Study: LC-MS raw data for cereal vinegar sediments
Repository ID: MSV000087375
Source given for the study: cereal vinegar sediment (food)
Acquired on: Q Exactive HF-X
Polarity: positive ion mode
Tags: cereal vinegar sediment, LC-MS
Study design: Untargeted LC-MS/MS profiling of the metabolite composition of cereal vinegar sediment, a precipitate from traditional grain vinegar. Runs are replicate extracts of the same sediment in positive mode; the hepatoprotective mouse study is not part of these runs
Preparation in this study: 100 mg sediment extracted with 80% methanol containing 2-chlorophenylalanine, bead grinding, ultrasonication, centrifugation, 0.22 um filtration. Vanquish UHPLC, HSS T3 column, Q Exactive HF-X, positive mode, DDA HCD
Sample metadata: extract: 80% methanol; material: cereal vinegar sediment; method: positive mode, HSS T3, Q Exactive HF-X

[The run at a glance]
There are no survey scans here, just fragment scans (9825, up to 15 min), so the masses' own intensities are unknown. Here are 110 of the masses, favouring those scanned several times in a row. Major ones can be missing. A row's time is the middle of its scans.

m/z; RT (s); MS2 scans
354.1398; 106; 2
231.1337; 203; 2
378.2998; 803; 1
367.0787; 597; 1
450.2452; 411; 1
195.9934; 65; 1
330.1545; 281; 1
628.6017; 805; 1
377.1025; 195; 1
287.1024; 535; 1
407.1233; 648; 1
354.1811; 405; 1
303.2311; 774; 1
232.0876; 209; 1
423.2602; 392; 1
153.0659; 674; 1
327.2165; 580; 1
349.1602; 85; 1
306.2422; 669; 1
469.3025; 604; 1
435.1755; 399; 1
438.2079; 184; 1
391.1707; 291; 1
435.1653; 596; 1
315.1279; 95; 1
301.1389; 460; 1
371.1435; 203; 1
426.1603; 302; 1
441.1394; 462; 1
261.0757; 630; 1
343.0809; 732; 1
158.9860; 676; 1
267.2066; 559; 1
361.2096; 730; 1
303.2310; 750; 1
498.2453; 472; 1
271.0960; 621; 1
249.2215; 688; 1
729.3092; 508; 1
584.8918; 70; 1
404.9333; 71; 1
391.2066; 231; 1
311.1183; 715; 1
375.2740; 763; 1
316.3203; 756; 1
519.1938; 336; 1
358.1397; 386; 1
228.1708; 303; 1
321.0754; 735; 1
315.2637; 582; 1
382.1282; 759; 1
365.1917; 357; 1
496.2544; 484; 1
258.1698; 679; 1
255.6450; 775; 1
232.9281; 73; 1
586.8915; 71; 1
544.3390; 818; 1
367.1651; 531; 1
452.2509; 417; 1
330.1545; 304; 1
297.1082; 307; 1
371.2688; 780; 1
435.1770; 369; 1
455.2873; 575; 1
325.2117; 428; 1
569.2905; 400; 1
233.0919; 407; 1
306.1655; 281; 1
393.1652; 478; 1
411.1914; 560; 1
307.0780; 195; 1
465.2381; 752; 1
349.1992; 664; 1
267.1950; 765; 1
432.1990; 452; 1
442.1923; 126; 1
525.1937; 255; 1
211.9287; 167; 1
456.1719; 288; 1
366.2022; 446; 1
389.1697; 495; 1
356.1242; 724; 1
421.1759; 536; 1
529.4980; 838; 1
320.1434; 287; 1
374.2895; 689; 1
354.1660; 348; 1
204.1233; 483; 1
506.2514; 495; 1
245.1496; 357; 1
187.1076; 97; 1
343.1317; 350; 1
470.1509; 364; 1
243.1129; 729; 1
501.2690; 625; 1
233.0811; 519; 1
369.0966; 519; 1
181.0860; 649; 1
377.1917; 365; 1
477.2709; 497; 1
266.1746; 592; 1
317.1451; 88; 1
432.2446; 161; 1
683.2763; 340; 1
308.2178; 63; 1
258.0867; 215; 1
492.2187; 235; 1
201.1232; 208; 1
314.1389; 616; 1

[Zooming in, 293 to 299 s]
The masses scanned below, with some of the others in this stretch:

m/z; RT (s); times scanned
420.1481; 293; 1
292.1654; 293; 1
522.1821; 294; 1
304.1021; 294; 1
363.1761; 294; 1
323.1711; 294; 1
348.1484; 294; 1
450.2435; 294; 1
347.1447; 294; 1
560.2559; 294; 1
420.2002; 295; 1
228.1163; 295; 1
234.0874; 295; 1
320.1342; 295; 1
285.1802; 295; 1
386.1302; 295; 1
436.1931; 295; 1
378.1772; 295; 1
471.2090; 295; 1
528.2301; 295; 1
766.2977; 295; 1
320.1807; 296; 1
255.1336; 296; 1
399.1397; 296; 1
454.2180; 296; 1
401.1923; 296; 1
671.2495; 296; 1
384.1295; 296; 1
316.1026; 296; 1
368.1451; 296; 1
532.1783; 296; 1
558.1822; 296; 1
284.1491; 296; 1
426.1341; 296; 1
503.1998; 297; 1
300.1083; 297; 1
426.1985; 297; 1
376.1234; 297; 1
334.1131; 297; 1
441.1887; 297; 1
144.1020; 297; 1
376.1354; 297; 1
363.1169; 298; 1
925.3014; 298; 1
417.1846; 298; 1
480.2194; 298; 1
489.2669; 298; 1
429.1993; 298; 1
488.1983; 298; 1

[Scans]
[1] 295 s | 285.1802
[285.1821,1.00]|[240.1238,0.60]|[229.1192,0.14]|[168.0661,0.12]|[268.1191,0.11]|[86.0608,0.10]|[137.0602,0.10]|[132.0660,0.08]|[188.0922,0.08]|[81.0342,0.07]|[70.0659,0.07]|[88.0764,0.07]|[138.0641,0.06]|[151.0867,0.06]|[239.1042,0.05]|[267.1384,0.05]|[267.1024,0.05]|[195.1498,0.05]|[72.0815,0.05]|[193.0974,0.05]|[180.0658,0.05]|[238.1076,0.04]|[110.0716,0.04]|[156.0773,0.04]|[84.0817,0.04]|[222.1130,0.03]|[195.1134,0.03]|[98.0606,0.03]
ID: Neutral losses: C2H7N to 240.1238, C4H8 to 229.1192. Fragments with one fitting formula: 168.0661 C8H10NO3+, 132.0660 C5H10NO3+, 86.0608 C4H8NO+, 81.0342 C5H5O+, 70.0659 C4H8N+. Ranked ion formulas (unconfirmed): C14H25N2O4+ 0.23. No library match.

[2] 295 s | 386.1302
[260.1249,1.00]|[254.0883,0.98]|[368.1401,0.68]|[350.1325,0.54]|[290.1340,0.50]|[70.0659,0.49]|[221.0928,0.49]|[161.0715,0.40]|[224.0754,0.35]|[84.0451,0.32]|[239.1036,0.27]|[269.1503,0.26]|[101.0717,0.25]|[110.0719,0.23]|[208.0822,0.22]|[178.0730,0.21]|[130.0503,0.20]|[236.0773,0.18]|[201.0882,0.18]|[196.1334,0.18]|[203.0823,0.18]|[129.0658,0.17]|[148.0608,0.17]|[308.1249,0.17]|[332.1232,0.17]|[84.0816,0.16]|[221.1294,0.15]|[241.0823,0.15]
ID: Neutral losses: C5H8O4 to 254.0883. Fragments with one fitting formula: 130.0503 C5H8NO3+, 110.0719 C5H8N3+, 101.0717 C4H9N2O+, 84.0451 C4H6NO+, 70.0659 C4H8N+. No formula scored well. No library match.

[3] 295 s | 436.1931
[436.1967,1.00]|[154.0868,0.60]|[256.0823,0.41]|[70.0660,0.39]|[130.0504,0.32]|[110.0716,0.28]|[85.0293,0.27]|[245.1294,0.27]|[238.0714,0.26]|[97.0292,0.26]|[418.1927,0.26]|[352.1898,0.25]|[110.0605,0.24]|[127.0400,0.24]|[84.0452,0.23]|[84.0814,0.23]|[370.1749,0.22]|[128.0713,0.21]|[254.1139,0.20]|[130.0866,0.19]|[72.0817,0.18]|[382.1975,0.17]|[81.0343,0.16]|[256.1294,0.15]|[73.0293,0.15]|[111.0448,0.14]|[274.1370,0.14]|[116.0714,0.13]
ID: Fragments with one fitting formula: 154.0868 C8H12NO2+, 130.0504 C5H8NO3+, 110.0716 C5H8N3+, 85.0293 C4H5O2+, 70.0660 C4H8N+. No formula scored well. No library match.

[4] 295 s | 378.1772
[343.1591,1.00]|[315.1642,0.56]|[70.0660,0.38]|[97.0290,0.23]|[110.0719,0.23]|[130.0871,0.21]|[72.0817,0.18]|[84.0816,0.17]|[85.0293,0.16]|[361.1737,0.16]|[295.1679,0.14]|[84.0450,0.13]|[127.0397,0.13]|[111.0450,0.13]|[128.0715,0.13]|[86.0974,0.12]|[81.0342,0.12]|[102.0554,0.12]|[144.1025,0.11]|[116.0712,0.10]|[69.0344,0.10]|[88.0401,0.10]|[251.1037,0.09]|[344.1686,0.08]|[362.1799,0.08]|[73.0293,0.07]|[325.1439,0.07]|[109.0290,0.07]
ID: Best ion formula, uncertain: C16H28NO9+. A better scan would help confirm this.

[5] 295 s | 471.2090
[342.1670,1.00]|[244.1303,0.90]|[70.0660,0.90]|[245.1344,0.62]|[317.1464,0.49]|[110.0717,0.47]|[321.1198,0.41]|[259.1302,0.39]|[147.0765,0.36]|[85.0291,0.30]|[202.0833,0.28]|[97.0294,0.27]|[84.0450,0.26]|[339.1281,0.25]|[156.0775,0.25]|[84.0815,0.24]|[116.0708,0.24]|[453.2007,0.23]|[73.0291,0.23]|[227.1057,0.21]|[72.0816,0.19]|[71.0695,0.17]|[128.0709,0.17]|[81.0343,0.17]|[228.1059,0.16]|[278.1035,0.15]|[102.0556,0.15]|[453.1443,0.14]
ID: Neutral losses: H2O to 453.2007, C5H7NO3 to 342.1670. Fragments with one fitting formula: 147.0765 C5H11N2O3+, 110.0717 C5H8N3+, 97.0294 C5H5O2+, 85.0291 C4H5O2+, 70.0660 C4H8N+. Ranked ion formulas (unconfirmed): C20H31N4O9+ 0.25. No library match.

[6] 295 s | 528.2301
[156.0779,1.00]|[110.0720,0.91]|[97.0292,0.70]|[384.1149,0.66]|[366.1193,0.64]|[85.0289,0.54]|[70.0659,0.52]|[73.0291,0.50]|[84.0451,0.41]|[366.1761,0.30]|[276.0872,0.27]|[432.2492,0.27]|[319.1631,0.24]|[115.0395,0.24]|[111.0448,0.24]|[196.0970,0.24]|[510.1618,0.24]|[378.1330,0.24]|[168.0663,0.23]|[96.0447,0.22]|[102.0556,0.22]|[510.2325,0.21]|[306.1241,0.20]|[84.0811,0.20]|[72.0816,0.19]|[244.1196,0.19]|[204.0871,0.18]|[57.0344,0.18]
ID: Fragments with one fitting formula: 110.0720 C5H8N3+, 97.0292 C5H5O2+, 85.0289 C4H5O2+, 73.0291 C3H5O2+, 70.0659 C4H8N+. No formula scored well. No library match.

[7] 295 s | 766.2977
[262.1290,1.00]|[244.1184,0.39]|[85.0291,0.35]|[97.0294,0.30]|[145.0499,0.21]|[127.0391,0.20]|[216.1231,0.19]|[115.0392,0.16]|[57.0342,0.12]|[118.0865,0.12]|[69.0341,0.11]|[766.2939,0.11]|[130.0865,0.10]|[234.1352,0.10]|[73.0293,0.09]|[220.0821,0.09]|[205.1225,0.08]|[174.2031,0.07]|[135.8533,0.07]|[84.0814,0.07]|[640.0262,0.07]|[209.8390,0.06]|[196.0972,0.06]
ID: Fragments with one fitting formula: 118.0865 C5H12NO2+, 115.0392 C5H7O3+, 97.0294 C5H5O2+, 85.0291 C4H5O2+, 57.0342 C3H5O+. No formula scored well. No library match.

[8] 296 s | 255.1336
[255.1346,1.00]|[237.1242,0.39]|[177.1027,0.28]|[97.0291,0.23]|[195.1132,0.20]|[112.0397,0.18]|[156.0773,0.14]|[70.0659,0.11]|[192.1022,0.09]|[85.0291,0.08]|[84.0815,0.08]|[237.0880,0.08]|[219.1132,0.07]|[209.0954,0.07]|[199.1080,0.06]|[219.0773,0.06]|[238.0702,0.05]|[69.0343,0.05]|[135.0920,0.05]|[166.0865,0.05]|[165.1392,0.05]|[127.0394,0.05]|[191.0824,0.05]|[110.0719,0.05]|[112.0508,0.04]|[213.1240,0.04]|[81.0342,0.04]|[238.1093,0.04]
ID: Neutral losses: H2O to 237.1242, 2 H2O to 219.1132, C2H2O to 213.1240, C2H4O2 to 195.1132. Best ion formula, uncertain: C12H19N2O4+. A better scan would help confirm this.

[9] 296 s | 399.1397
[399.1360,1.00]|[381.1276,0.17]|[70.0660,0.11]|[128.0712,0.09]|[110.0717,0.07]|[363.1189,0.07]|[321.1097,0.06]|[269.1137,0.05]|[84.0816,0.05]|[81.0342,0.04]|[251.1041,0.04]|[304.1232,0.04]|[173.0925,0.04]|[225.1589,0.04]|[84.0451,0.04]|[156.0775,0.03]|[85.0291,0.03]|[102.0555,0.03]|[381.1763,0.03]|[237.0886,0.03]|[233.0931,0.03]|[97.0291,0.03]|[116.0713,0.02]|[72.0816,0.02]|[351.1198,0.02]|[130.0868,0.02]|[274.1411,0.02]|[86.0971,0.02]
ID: Neutral losses: C6H10O5 to 237.0886. Fragments with one fitting formula: 128.0712 C6H10NO2+, 110.0717 C5H8N3+, 84.0816 C5H10N+, 81.0342 C5H5O+, 70.0660 C4H8N+. No formula scored well. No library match.

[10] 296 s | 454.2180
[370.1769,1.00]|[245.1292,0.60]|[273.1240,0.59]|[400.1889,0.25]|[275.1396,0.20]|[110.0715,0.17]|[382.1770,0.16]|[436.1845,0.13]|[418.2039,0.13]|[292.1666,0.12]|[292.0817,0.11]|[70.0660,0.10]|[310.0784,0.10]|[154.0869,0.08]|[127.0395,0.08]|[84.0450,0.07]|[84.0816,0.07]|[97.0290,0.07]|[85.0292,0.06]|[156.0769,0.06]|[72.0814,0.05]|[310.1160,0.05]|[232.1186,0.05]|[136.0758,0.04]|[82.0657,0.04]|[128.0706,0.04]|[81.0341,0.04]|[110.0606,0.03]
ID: Neutral losses: 3 H2O to 400.1889, C6H10O5 to 292.1666. Fragments with one fitting formula: 154.0869 C8H12NO2+, 127.0395 C6H7O3+, 110.0715 C5H8N3+, 84.0450 C4H6NO+, 70.0660 C4H8N+. Ranked ion formulas (unconfirmed): C21H32N3O8+ 0.36. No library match.

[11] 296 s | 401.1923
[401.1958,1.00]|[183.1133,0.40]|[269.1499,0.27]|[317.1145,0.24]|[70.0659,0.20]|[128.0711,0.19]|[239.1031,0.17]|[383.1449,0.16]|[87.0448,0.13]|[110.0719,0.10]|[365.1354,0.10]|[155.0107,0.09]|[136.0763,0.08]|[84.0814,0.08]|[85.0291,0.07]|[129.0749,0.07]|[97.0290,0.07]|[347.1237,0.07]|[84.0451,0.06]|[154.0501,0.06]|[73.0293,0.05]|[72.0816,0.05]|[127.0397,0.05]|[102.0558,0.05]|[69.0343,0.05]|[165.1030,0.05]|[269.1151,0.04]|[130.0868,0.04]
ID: Fragments with one fitting formula: 136.0763 C8H10NO+, 128.0711 C6H10NO2+, 110.0719 C5H8N3+, 87.0448 C4H7O2+, 70.0659 C4H8N+. Ranked ion formulas (unconfirmed): C18H29N2O8+ 0.10. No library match.

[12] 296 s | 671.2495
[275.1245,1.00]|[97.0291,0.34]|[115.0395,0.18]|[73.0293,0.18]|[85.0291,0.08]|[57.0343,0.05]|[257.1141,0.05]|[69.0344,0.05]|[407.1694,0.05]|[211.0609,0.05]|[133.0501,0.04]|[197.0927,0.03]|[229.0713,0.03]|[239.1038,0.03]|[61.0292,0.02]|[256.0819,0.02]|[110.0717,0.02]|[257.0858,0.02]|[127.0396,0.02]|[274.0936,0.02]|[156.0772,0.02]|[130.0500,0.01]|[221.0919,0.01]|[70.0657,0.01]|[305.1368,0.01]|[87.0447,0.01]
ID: Fragments with one fitting formula: 115.0395 C5H7O3+, 97.0291 C5H5O2+, 85.0291 C4H5O2+, 73.0293 C3H5O2+, 57.0343 C3H5O+. Ranked ion formulas (unconfirmed): C26H43N2O18+ 0.27. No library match.

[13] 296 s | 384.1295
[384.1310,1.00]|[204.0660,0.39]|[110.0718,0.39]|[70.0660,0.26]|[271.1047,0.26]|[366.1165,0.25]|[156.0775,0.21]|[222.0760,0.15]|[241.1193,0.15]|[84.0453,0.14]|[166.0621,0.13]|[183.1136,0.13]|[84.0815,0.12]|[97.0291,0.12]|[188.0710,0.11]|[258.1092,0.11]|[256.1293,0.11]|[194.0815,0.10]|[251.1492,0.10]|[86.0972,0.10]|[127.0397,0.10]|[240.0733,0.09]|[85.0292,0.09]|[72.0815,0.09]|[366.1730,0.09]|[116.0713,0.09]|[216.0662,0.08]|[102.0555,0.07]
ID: Neutral losses: C6H12O6 to 204.0660. Fragments with one fitting formula: 156.0775 C6H10N3O2+, 110.0718 C5H8N3+, 84.0815 C5H10N+, 84.0453 C4H6NO+, 70.0660 C4H8N+. No formula scored well. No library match.

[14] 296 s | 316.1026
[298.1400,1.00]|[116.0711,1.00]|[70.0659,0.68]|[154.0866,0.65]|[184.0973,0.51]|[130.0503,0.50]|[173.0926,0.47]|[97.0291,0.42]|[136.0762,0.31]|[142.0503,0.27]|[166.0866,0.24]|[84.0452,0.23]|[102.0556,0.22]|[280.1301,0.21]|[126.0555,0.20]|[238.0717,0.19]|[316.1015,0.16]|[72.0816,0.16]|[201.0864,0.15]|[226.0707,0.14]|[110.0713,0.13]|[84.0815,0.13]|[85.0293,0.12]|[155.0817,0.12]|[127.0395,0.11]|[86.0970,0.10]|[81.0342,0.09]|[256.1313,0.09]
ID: Fragments with one fitting formula: 173.0926 C7H13N2O3+, 154.0866 C8H12NO2+, 130.0503 C5H8NO3+, 116.0711 C5H10NO2+, 70.0659 C4H8N+. No formula scored well. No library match.

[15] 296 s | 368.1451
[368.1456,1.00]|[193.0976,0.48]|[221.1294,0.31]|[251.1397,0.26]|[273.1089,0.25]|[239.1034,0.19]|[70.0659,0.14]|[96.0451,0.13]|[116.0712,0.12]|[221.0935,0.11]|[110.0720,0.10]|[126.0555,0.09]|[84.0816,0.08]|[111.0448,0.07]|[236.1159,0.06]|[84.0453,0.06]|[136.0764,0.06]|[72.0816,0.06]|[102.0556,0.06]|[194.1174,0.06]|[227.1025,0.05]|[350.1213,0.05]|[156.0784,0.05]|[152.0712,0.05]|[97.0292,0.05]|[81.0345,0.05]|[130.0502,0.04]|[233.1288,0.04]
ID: Neutral losses: C5H7NO3 to 239.1034. Best ion formula, uncertain: C16H22N3O7+.

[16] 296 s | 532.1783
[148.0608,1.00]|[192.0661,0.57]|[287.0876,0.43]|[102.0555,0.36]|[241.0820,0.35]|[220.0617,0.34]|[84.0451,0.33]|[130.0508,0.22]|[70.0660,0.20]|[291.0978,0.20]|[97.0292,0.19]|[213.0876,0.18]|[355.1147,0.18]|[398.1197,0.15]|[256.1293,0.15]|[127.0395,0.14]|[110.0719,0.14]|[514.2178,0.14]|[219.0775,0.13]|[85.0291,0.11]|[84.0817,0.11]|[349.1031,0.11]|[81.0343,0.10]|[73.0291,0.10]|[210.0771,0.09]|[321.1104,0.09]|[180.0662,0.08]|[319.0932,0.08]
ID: Fragments with one fitting formula: 130.0508 C5H8NO3+, 102.0555 C4H8NO2+, 97.0292 C5H5O2+, 84.0451 C4H6NO+, 70.0660 C4H8N+. No formula scored well. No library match.

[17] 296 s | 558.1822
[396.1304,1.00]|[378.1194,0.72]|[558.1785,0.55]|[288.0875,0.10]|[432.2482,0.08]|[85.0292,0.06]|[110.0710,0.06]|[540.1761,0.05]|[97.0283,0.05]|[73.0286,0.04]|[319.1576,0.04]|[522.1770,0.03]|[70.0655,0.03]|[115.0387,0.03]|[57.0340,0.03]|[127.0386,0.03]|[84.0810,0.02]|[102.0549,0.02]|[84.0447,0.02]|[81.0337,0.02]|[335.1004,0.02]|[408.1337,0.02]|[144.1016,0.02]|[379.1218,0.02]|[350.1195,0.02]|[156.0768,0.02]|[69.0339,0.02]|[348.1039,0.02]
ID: Neutral losses: C6H10O5 to 396.1304, C6H12O6 to 378.1194. Fragments with one fitting formula: 85.0292 C4H5O2+. No formula scored well. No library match.

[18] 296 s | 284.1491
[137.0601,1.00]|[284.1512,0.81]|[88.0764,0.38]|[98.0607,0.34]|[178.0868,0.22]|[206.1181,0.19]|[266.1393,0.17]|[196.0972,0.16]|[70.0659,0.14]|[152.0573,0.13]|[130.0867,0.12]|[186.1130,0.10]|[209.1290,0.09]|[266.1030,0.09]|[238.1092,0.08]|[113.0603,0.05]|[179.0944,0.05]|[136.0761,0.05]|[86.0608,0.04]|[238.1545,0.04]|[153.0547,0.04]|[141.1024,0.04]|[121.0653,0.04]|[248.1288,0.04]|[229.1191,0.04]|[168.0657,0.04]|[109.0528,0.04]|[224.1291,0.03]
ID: Composition C14H22NO5+; not identified further.

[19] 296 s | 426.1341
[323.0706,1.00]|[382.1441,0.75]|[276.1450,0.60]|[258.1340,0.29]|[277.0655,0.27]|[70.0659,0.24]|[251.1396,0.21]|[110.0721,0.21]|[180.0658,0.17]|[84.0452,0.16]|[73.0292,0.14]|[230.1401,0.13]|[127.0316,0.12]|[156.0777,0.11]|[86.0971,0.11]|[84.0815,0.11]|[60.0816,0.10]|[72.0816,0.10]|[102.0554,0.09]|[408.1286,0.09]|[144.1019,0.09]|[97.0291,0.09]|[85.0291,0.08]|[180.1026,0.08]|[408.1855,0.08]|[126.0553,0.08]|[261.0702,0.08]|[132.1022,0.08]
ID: Fragments with one fitting formula: 156.0777 C6H10N3O2+, 86.0971 C5H12N+, 84.0452 C4H6NO+, 73.0292 C3H5O2+, 70.0659 C4H8N+. Ranked ion formulas (unconfirmed): C18H24N3O7S+ 0.12. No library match.

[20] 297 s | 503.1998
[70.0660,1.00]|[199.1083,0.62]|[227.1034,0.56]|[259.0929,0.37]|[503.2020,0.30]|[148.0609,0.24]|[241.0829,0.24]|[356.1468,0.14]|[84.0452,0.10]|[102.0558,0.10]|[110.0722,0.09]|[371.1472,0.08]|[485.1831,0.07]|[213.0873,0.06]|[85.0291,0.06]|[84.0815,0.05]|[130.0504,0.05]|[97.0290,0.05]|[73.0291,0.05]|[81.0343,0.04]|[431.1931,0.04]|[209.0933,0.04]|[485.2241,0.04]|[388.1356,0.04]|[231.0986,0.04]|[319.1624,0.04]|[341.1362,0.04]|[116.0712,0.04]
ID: C20H31N4O11+; most likely C20H30N4O11 as [M+H]+. No structure assigned.

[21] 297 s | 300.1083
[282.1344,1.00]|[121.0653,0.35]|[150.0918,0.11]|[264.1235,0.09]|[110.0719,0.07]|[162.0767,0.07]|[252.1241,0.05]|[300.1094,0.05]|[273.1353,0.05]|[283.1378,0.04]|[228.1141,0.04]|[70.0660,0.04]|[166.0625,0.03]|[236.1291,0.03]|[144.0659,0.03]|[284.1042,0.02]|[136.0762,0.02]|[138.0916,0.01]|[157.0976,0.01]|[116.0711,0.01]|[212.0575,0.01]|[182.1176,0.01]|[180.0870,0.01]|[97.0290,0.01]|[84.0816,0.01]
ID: Best ion formula, uncertain: C13H18NO7+. Another ion of the same compound would help confirm this. Much of the strong signal is not assigned to this ion.

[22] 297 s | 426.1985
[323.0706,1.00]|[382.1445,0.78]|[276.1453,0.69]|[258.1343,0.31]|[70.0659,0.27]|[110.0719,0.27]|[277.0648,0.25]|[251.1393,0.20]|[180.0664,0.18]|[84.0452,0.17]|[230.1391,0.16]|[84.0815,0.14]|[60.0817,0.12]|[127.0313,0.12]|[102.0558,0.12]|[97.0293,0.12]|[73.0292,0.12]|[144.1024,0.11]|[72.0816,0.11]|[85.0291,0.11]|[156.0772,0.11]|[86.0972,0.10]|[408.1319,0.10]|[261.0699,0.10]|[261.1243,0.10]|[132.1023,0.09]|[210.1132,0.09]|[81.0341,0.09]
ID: Best ion formula, uncertain: C18H28N5O7+.

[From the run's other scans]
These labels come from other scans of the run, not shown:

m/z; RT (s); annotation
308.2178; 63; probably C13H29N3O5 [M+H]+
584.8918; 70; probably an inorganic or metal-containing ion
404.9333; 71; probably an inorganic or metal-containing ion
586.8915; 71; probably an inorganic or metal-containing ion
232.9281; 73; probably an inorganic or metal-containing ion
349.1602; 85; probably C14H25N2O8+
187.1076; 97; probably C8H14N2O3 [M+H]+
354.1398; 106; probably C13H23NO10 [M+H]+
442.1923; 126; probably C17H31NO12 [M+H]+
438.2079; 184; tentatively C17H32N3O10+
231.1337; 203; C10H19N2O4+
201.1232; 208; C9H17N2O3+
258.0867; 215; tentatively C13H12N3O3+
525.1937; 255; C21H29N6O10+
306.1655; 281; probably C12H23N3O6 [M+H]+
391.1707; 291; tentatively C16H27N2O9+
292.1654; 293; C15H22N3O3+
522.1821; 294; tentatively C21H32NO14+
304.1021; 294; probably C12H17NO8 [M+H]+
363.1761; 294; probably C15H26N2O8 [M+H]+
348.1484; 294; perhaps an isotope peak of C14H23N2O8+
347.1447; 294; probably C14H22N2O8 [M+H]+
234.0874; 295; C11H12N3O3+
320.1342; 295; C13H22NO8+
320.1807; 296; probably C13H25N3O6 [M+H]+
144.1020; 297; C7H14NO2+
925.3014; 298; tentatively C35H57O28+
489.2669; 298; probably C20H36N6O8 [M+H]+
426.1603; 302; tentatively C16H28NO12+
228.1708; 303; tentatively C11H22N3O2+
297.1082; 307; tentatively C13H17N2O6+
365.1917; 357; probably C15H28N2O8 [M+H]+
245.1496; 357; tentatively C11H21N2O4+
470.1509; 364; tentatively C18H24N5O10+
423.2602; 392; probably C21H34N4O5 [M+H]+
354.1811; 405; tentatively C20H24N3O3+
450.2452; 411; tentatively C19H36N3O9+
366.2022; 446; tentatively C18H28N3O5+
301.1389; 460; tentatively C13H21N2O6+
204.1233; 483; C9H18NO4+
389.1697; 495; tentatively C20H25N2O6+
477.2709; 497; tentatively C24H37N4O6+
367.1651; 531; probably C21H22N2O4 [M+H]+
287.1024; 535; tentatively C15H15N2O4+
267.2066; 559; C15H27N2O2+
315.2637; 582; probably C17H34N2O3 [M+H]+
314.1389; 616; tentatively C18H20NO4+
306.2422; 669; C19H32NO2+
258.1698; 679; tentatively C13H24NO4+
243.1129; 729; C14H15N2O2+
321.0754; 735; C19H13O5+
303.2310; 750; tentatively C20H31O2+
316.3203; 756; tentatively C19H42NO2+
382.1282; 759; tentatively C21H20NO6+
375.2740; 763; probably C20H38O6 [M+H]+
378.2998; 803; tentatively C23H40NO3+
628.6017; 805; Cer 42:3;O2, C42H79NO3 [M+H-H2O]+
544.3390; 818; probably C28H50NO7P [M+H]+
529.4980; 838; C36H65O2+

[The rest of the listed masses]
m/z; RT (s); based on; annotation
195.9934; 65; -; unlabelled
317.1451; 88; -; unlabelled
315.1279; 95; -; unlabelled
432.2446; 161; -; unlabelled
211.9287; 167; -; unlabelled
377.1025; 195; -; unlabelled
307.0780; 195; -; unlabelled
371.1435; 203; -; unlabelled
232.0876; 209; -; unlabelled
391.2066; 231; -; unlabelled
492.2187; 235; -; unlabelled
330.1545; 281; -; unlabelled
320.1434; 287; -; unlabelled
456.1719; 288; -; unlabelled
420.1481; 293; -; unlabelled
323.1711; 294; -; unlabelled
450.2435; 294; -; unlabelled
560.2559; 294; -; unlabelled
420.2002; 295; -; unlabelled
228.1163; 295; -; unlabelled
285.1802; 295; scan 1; unlabelled
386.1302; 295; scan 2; unlabelled
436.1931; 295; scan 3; unlabelled
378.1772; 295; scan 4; tentatively C16H28NO9+
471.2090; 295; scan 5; unlabelled
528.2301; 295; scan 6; unlabelled
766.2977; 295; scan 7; unlabelled
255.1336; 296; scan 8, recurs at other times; tentatively C12H19N2O4+ (perhaps background, or a peak's tail)
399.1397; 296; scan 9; unlabelled
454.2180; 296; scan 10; unlabelled
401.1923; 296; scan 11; unlabelled
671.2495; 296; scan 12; unlabelled
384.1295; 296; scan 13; unlabelled
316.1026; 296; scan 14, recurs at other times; unlabelled (perhaps background, or a peak's tail)
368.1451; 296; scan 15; tentatively C16H22N3O7+
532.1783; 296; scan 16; unlabelled
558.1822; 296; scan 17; unlabelled
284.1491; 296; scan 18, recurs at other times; C14H22NO5+ (perhaps background, or a peak's tail)
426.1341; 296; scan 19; unlabelled
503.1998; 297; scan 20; probably C20H30N4O11 [M+H]+
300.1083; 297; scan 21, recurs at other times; tentatively C13H18NO7+ (the spectrum may be mixed) (perhaps background, or a peak's tail)
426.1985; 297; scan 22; tentatively C18H28N5O7+
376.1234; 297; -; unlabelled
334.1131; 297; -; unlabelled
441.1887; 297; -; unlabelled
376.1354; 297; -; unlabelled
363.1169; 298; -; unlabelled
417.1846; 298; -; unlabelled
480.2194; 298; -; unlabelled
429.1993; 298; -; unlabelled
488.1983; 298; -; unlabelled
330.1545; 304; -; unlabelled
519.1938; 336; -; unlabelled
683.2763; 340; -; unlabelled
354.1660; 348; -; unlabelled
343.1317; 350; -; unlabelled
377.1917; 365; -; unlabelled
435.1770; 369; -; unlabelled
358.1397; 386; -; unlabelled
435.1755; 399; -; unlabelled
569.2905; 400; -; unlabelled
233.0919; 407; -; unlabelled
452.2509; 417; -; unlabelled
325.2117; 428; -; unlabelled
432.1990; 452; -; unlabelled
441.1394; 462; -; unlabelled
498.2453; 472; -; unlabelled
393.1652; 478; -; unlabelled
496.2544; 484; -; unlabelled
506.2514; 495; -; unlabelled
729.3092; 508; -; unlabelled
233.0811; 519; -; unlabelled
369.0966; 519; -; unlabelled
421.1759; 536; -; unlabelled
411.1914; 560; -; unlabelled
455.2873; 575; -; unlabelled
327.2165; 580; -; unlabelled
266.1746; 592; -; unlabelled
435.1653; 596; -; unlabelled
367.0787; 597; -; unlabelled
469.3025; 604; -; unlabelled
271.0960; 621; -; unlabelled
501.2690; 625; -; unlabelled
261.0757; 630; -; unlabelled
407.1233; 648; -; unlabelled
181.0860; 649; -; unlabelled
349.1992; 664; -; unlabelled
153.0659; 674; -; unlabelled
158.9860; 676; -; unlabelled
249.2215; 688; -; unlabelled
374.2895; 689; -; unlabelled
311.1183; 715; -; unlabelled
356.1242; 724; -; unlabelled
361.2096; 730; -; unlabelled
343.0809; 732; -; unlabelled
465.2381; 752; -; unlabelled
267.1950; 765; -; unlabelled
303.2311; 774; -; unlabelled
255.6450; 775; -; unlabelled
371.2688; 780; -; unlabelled